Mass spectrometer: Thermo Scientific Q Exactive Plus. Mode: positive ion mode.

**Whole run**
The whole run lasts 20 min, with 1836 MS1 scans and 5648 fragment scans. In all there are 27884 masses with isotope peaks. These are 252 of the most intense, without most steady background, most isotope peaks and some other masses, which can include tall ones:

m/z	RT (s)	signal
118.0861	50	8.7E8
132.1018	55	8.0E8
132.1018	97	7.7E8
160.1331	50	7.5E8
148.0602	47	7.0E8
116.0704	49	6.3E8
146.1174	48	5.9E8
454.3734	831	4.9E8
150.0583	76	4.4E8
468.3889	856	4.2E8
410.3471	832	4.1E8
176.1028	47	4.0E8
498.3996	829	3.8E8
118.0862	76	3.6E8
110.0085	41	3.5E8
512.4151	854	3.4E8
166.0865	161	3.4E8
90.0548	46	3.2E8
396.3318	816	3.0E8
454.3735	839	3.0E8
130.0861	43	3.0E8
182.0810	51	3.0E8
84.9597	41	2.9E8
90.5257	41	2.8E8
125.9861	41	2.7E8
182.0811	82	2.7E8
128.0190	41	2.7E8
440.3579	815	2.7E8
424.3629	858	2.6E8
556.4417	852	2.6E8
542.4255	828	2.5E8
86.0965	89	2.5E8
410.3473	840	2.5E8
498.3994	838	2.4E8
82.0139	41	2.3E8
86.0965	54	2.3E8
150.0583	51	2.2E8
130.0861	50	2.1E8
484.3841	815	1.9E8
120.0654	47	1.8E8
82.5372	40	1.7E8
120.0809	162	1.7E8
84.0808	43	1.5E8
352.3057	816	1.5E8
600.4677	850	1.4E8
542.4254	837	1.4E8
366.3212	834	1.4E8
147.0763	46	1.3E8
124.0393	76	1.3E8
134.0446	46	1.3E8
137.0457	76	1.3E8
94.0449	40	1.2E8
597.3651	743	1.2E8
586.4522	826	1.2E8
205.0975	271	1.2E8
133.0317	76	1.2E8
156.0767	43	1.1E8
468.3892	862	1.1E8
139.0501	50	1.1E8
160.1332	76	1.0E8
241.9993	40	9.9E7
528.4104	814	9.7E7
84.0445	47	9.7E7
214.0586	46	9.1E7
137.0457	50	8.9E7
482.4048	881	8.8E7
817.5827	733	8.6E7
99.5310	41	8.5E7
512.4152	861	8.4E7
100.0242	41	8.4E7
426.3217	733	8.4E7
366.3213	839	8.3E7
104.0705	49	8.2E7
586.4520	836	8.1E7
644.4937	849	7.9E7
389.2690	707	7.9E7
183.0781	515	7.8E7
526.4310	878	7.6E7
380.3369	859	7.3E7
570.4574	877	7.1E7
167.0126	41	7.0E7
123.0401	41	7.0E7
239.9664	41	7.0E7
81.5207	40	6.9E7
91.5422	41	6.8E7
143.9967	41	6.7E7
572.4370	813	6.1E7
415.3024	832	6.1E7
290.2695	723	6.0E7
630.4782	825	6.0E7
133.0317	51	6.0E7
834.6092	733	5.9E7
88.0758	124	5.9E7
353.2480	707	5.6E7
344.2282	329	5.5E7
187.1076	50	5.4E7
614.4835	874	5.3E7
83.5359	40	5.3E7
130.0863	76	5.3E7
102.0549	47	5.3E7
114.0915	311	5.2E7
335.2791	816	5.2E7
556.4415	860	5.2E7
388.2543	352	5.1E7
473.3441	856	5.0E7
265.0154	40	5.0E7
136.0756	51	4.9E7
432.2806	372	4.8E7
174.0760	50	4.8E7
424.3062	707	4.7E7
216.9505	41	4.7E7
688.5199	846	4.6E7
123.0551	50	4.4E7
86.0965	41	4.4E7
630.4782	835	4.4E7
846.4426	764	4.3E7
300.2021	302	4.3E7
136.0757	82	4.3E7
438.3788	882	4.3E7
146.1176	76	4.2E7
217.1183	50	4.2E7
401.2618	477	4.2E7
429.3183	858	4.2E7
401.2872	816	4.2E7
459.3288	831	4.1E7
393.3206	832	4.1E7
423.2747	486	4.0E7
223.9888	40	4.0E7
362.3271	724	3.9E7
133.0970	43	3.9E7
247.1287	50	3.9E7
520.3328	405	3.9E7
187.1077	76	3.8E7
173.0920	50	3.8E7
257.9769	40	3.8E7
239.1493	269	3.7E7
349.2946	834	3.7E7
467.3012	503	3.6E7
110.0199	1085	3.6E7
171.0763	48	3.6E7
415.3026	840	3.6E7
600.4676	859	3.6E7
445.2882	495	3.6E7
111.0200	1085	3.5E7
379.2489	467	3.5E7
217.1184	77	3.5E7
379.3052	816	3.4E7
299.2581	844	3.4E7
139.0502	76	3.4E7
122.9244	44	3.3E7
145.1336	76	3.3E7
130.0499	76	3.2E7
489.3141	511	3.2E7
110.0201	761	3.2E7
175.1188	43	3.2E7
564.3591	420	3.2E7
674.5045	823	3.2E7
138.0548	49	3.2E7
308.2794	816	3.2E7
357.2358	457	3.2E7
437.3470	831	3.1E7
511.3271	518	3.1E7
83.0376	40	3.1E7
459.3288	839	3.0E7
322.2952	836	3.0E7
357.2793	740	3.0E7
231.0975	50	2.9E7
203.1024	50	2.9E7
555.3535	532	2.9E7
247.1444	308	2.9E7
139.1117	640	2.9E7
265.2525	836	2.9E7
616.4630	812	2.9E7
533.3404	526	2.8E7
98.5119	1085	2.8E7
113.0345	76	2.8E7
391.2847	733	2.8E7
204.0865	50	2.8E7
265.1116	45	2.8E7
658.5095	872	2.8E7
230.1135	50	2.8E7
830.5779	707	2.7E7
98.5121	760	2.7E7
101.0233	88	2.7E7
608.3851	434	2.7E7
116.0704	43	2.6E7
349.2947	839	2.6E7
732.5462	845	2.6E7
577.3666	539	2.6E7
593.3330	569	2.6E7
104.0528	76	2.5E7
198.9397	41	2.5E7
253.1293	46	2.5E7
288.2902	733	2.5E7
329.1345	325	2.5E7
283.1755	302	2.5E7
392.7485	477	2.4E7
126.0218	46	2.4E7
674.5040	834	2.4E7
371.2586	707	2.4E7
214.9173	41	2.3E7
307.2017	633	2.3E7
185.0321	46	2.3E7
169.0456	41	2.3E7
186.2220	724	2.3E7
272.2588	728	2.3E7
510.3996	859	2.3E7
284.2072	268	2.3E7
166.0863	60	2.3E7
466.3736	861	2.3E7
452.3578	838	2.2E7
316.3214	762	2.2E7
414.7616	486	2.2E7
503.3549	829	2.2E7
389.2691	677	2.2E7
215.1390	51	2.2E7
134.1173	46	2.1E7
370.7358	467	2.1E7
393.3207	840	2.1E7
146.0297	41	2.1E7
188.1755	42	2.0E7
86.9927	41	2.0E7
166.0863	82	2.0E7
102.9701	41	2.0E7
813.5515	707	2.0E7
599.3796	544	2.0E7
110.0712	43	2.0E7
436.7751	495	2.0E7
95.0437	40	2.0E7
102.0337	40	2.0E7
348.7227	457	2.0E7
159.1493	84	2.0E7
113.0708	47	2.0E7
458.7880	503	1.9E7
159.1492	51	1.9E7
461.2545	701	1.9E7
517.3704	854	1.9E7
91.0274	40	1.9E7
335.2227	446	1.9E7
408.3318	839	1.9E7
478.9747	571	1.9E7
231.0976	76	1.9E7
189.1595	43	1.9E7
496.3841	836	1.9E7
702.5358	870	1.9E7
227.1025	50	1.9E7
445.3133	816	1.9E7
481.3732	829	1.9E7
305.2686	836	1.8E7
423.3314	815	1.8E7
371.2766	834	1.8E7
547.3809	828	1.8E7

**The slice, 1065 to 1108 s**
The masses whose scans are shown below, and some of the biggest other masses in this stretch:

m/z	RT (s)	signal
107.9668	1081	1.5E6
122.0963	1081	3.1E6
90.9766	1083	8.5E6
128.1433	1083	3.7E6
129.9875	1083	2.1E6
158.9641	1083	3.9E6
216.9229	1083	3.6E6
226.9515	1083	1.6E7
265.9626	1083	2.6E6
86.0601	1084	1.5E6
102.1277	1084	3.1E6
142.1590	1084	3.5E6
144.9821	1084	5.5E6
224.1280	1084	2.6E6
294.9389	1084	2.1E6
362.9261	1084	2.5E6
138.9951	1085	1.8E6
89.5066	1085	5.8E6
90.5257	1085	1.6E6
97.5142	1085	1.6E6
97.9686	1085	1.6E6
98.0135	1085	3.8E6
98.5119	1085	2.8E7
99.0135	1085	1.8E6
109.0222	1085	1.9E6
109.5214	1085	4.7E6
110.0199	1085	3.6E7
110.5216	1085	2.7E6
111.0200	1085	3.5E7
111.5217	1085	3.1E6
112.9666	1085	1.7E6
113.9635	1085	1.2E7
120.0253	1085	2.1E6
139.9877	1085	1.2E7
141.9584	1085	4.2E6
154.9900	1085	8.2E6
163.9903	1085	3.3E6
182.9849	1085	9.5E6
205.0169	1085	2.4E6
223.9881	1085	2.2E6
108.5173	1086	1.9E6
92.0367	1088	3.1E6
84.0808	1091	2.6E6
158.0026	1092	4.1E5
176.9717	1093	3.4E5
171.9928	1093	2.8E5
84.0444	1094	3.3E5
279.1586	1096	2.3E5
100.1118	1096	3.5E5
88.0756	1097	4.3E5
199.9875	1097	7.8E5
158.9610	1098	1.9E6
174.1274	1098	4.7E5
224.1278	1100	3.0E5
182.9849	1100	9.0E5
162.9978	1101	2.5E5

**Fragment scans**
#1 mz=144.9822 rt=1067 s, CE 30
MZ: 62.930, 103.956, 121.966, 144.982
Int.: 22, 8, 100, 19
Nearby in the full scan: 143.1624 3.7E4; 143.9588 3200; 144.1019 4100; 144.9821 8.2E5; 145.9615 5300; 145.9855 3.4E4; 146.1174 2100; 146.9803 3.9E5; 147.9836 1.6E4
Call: Likely inorganic or metal-containing ion.

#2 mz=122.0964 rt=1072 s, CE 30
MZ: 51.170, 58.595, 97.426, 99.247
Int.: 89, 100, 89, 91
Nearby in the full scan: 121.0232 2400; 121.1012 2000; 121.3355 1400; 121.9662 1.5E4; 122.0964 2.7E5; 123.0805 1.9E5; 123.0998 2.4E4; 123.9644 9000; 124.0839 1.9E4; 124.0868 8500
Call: Tentative composition C8H12N+. This scan alone may not settle the call. Some main peaks are unassigned, so the spectrum may be mixed.

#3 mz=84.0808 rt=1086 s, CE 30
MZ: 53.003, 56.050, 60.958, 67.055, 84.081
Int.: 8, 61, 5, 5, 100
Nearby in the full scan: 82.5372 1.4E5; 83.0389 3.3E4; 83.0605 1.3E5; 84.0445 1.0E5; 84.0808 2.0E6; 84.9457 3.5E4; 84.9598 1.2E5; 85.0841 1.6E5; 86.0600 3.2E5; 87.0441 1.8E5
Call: C5H10N+; most likely C5H9N as [M+H]+. No structure assigned.
Possible structures for C5H9N [M+H]+ (probability):
26% 2-Methylbutyronitrile, CCC(C)C#N
74% none of these
Assigned peaks:
m/z 56.050 C3H6N+ (C2H4 lost)
m/z 67.055 C5H7+ (NH3 lost)
m/z 84.081 precursor

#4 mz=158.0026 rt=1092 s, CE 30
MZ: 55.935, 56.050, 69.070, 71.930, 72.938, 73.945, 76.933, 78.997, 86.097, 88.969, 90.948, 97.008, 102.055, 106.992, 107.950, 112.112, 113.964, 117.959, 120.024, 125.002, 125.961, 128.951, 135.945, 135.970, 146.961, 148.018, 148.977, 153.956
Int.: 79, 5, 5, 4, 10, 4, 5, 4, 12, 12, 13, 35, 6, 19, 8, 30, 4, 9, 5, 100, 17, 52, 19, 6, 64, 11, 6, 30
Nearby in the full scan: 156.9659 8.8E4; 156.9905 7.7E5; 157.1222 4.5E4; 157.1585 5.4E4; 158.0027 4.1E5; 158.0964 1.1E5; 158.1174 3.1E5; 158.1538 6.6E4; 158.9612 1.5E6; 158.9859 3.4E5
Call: Likely inorganic or metal-containing ion. This scan alone may not settle the call. The spectrum may be mixed.

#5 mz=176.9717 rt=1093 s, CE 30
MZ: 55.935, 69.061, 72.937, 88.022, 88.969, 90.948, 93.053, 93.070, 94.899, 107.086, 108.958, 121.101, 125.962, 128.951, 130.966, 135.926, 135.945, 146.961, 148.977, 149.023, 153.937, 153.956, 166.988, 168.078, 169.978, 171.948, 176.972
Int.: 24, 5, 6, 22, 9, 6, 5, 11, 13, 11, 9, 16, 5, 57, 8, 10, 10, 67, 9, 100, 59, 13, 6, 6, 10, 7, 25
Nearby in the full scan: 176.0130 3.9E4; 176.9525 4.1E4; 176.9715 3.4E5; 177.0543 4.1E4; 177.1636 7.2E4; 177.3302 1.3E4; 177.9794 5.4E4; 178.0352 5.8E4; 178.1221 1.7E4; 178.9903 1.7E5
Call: Likely inorganic or metal-containing ion.

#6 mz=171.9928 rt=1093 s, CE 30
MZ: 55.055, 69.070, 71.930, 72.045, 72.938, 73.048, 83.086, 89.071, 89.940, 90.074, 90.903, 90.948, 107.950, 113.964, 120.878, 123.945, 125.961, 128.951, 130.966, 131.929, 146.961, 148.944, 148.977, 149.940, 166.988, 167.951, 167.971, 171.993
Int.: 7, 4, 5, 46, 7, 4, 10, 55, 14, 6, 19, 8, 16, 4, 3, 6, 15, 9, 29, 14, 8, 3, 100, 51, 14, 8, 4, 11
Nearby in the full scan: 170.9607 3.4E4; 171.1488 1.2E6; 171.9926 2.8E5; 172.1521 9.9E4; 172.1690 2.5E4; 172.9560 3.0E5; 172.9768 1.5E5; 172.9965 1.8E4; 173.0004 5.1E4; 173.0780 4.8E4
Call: Likely inorganic or metal-containing ion.

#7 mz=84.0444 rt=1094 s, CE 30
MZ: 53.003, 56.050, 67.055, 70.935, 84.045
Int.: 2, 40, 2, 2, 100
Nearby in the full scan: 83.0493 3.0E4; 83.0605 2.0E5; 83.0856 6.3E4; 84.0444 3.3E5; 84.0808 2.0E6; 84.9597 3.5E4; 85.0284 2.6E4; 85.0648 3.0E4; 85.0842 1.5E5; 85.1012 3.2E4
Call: C4H6NO+; most likely C4H5NO as [M+H]+. No structure assigned. The spectrum may be mixed.
Assigned peaks:
m/z 53.003 C3HO+ (CH5N lost)
m/z 56.050 C3H6N+ (CO lost)
m/z 84.045 precursor

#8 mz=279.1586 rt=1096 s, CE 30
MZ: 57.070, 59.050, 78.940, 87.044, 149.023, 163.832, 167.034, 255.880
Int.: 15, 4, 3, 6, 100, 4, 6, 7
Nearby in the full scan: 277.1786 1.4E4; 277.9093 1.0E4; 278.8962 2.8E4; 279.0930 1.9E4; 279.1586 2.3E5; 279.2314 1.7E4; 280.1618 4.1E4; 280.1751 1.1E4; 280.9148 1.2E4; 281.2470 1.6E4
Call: [M+H]+ of C16H22O4; a weak lead is MEHP, CCCCC(CC)COC(=O)c1ccccc1C(=O)O or something close to it. Class: Benzene and substituted derivatives.
Possible structures for C16H22O4 [M+H]+ (probability):
34% MEHP, CCCCC(CC)COC(=O)c1ccccc1C(=O)O
4% Octyl hydrogen phthalate, CCCCCCCCOC(=O)c1ccccc1C(=O)O
62% none of these
Assigned peaks:
m/z 57.070 C4H9+
m/z 59.050 C3H7O+
m/z 87.044 C4H7O2+ (C12H16O2 lost)
m/z 149.023 C8H5O3+ (C8H18O lost)
m/z 167.034 C8H7O4+ (C8H16 lost)

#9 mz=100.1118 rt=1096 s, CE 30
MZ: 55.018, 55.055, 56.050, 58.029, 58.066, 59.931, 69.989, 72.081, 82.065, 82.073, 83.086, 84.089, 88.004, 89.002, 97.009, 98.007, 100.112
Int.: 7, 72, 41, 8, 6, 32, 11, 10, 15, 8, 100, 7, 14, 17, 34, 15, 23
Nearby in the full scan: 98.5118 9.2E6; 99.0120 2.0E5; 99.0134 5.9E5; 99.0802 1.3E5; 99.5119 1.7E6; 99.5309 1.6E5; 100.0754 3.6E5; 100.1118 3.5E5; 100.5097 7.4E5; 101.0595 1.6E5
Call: Tentative composition C6H14N+. This spectrum alone may not be enough to confirm it. The spectrum may be mixed.
Possible structures for C6H13N [M+H]+ (probability):
21% Cyclohexylamine, NC1CCCCC1
79% none of these
Assigned peaks:
m/z 55.055 C4H7+ (C2H7N lost)
m/z 56.050 C3H6N+ (C3H8 lost)
m/z 58.066 C3H8N+ (C3H6 lost)
m/z 72.081 C4H10N+ (C2H4 lost)
m/z 83.086 C6H11+ (NH3 lost)
m/z 100.112 precursor

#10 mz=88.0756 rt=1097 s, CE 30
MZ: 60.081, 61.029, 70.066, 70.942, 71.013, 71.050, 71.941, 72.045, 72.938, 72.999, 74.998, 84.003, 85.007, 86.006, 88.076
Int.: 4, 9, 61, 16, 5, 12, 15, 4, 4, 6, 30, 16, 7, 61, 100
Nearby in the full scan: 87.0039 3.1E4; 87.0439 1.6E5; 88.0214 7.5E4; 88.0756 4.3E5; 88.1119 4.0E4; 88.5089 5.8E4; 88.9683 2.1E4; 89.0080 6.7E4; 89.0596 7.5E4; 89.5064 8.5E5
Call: Tentative composition C4H10NO+. This spectrum alone may not be enough to confirm it.

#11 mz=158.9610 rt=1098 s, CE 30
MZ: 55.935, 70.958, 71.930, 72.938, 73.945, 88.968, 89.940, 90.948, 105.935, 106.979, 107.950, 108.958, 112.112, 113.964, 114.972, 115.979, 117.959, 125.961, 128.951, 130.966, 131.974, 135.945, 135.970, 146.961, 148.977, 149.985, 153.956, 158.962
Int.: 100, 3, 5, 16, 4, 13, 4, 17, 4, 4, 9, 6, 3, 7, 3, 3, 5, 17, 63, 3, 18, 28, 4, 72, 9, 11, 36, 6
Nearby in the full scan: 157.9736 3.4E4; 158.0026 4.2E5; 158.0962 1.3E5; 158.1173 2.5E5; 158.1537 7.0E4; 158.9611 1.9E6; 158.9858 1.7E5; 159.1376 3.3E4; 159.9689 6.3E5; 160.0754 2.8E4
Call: Likely inorganic or metal-containing ion.

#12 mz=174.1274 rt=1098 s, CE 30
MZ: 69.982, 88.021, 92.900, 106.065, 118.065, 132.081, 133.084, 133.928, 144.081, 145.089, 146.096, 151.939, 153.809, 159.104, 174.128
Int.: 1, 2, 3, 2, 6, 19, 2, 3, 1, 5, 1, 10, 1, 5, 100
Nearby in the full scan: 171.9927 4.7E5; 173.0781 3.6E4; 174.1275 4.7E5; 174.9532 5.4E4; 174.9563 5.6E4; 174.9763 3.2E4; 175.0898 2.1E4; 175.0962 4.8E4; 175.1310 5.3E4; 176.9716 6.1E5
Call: [M+H]+ of C12H15N; a weak lead is 2,2,4-Trimethyl-1,2-dihydroquinoline, CC1=CC(C)(C)Nc2ccccc21 or something close to it.
Possible structures for C12H15N [M+H]+ (probability):
43% 2,2,4-Trimethyl-1,2-dihydroquinoline, CC1=CC(C)(C)Nc2ccccc21
57% none of these
Assigned peaks:
m/z 106.065 C7H8N+ (C5H8 lost)
m/z 118.065 C8H8N+ (C4H8 lost)
m/z 132.081 C9H10N+ (C3H6 lost)
m/z 144.081 C10H10N+ (C2H6 lost)
m/z 145.089 C10H11N+•
m/z 146.096 C10H12N+ (C2H4 lost)
m/z 159.104 C11H13N+•
m/z 174.128 precursor

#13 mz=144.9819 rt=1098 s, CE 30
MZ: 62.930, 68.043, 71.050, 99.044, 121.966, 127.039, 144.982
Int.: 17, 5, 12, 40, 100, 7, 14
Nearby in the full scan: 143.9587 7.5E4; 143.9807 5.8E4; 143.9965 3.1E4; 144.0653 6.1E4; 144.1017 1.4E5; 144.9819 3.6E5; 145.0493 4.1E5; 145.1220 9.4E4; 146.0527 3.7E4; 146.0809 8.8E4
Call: Likely inorganic or metal-containing ion. This scan alone may not settle the call. The spectrum may be mixed.

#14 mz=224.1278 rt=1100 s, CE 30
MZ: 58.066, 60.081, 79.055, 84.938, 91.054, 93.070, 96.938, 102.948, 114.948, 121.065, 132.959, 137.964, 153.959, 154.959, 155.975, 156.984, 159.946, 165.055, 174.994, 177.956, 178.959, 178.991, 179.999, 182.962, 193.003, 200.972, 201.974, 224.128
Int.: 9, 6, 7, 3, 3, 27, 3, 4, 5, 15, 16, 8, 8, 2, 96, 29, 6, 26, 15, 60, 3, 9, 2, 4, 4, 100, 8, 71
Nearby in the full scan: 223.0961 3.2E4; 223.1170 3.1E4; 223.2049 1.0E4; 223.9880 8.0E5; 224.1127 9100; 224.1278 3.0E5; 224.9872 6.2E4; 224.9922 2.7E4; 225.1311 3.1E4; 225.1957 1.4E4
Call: Tentative composition C12H18NO3+. Some main peaks are unassigned, so the spectrum may be mixed. The spectrum may be mixed.

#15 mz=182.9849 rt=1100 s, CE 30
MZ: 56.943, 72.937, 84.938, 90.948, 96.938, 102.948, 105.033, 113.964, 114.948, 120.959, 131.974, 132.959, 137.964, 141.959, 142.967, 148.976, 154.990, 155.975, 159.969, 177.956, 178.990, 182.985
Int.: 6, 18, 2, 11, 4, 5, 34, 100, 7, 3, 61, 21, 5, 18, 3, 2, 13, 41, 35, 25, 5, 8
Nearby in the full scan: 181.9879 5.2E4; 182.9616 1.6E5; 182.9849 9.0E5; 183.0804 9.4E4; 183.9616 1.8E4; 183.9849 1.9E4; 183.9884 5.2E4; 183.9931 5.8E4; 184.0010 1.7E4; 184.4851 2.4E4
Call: Likely inorganic or metal-containing ion.

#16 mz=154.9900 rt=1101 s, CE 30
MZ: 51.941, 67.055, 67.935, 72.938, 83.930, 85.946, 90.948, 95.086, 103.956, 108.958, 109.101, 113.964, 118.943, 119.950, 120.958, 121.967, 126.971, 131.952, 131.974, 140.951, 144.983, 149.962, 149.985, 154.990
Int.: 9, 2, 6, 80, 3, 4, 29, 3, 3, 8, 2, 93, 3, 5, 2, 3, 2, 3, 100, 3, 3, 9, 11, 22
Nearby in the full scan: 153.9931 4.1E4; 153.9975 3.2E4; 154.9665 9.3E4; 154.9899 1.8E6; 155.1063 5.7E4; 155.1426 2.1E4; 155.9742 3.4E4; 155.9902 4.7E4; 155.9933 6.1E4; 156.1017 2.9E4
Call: Likely inorganic or metal-containing ion.

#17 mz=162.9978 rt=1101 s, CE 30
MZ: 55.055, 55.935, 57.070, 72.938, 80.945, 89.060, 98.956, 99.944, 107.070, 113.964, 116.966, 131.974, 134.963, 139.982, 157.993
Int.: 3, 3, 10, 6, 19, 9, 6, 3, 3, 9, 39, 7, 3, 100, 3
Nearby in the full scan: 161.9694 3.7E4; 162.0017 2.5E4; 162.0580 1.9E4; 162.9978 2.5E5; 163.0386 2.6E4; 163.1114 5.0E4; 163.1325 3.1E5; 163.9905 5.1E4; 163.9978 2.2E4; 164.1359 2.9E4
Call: Likely inorganic or metal-containing ion. The spectrum may be mixed.

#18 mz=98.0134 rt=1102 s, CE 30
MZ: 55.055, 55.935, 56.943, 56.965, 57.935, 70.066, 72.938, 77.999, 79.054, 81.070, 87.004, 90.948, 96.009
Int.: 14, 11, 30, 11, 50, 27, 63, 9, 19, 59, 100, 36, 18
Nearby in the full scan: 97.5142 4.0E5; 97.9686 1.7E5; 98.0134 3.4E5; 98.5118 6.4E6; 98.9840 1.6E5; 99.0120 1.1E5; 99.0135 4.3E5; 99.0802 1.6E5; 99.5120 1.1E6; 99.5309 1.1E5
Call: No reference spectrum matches. No confident formula. The spectrum may be mixed.

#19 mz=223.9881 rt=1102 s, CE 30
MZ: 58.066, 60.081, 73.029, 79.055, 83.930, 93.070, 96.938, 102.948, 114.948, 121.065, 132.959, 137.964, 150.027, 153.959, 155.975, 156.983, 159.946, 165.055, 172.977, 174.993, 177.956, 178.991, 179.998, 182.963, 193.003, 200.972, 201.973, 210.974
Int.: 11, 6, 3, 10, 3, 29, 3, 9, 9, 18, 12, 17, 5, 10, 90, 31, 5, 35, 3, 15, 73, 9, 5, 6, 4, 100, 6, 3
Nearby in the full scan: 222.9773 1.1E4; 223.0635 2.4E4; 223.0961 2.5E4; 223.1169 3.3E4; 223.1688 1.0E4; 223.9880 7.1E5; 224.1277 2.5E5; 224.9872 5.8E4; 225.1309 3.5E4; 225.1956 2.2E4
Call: Likely inorganic or metal-containing ion.

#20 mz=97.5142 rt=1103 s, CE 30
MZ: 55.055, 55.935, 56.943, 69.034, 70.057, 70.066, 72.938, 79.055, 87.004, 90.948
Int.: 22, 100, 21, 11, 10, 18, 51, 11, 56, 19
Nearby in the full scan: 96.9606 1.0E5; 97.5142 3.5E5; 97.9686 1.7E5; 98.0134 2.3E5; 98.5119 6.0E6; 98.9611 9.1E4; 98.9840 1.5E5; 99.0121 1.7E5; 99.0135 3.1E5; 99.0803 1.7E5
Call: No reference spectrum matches. No confident formula. The spectrum may be mixed.

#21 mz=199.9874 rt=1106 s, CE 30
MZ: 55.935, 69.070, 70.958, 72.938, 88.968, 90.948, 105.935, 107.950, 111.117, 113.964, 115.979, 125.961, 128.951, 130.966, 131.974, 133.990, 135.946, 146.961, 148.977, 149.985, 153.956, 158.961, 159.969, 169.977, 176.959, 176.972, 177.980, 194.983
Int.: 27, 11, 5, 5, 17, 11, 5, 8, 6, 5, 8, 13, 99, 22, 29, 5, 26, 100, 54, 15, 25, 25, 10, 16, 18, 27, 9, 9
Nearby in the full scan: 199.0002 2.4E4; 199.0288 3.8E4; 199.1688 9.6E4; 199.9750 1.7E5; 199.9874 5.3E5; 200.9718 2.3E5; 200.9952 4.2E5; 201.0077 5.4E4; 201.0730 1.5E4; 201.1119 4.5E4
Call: Likely inorganic or metal-containing ion.

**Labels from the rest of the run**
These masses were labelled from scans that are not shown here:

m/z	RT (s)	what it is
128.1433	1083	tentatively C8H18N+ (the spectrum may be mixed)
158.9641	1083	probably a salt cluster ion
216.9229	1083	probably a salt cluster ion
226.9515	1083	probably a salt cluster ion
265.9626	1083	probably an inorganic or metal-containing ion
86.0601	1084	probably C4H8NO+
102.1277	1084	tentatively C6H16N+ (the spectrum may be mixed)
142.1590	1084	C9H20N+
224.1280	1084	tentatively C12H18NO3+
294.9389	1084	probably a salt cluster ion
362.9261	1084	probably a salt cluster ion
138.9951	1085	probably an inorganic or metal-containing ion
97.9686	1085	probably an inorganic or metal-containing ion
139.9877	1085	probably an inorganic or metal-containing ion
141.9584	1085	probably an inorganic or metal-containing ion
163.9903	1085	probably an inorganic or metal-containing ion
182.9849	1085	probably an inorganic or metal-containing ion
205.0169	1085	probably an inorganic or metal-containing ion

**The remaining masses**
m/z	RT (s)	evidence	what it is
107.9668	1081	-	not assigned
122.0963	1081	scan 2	tentatively C8H12N+ (the spectrum may be mixed)
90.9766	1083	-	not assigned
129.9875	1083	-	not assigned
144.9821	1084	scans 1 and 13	probably an inorganic or metal-containing ion
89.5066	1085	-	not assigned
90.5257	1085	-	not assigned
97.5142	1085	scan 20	not assigned
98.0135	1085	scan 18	not assigned
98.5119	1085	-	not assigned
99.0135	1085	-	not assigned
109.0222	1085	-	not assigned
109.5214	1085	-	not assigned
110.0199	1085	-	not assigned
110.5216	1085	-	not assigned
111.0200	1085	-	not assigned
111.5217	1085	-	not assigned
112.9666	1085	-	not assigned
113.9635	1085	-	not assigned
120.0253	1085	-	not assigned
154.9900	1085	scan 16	probably an inorganic or metal-containing ion
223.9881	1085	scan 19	probably an inorganic or metal-containing ion
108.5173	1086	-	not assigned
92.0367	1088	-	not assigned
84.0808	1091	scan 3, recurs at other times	probably C5H9N [M+H]+ (perhaps background, or a peak's tail)
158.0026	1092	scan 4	probably an inorganic or metal-containing ion
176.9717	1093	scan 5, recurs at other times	probably an inorganic or metal-containing ion (perhaps background, or a peak's tail)
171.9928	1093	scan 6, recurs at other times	probably an inorganic or metal-containing ion (perhaps background, or a peak's tail)
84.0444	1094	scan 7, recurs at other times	probably C4H5NO [M+H]+ (the spectrum may be mixed) (perhaps background, or a peak's tail)
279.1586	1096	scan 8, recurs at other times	tentatively MEHP or an isomer, C16H22O4 [M+H]+, usually a lab contaminant (perhaps background, or a peak's tail)
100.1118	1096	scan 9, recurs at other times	tentatively C6H14N+ (the spectrum may be mixed) (perhaps background, or a peak's tail)
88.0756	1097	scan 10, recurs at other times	tentatively C4H10NO+ (perhaps background, or a peak's tail)
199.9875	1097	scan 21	probably an inorganic or metal-containing ion
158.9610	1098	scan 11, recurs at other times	probably an inorganic or metal-containing ion (perhaps background, or a peak's tail)
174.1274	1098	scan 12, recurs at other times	tentatively 2,2,4-Trimethyl-1,2-dihydroquinoline or an isomer, C12H15N [M+H]+, usually a lab contaminant (perhaps background, or a peak's tail)
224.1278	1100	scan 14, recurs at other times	tentatively C12H18NO3+ (the spectrum may be mixed) (perhaps background, or a peak's tail)
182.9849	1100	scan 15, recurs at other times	probably an inorganic or metal-containing ion (perhaps background, or a peak's tail)
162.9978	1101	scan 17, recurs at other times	probably an inorganic or metal-containing ion (perhaps background, or a peak's tail)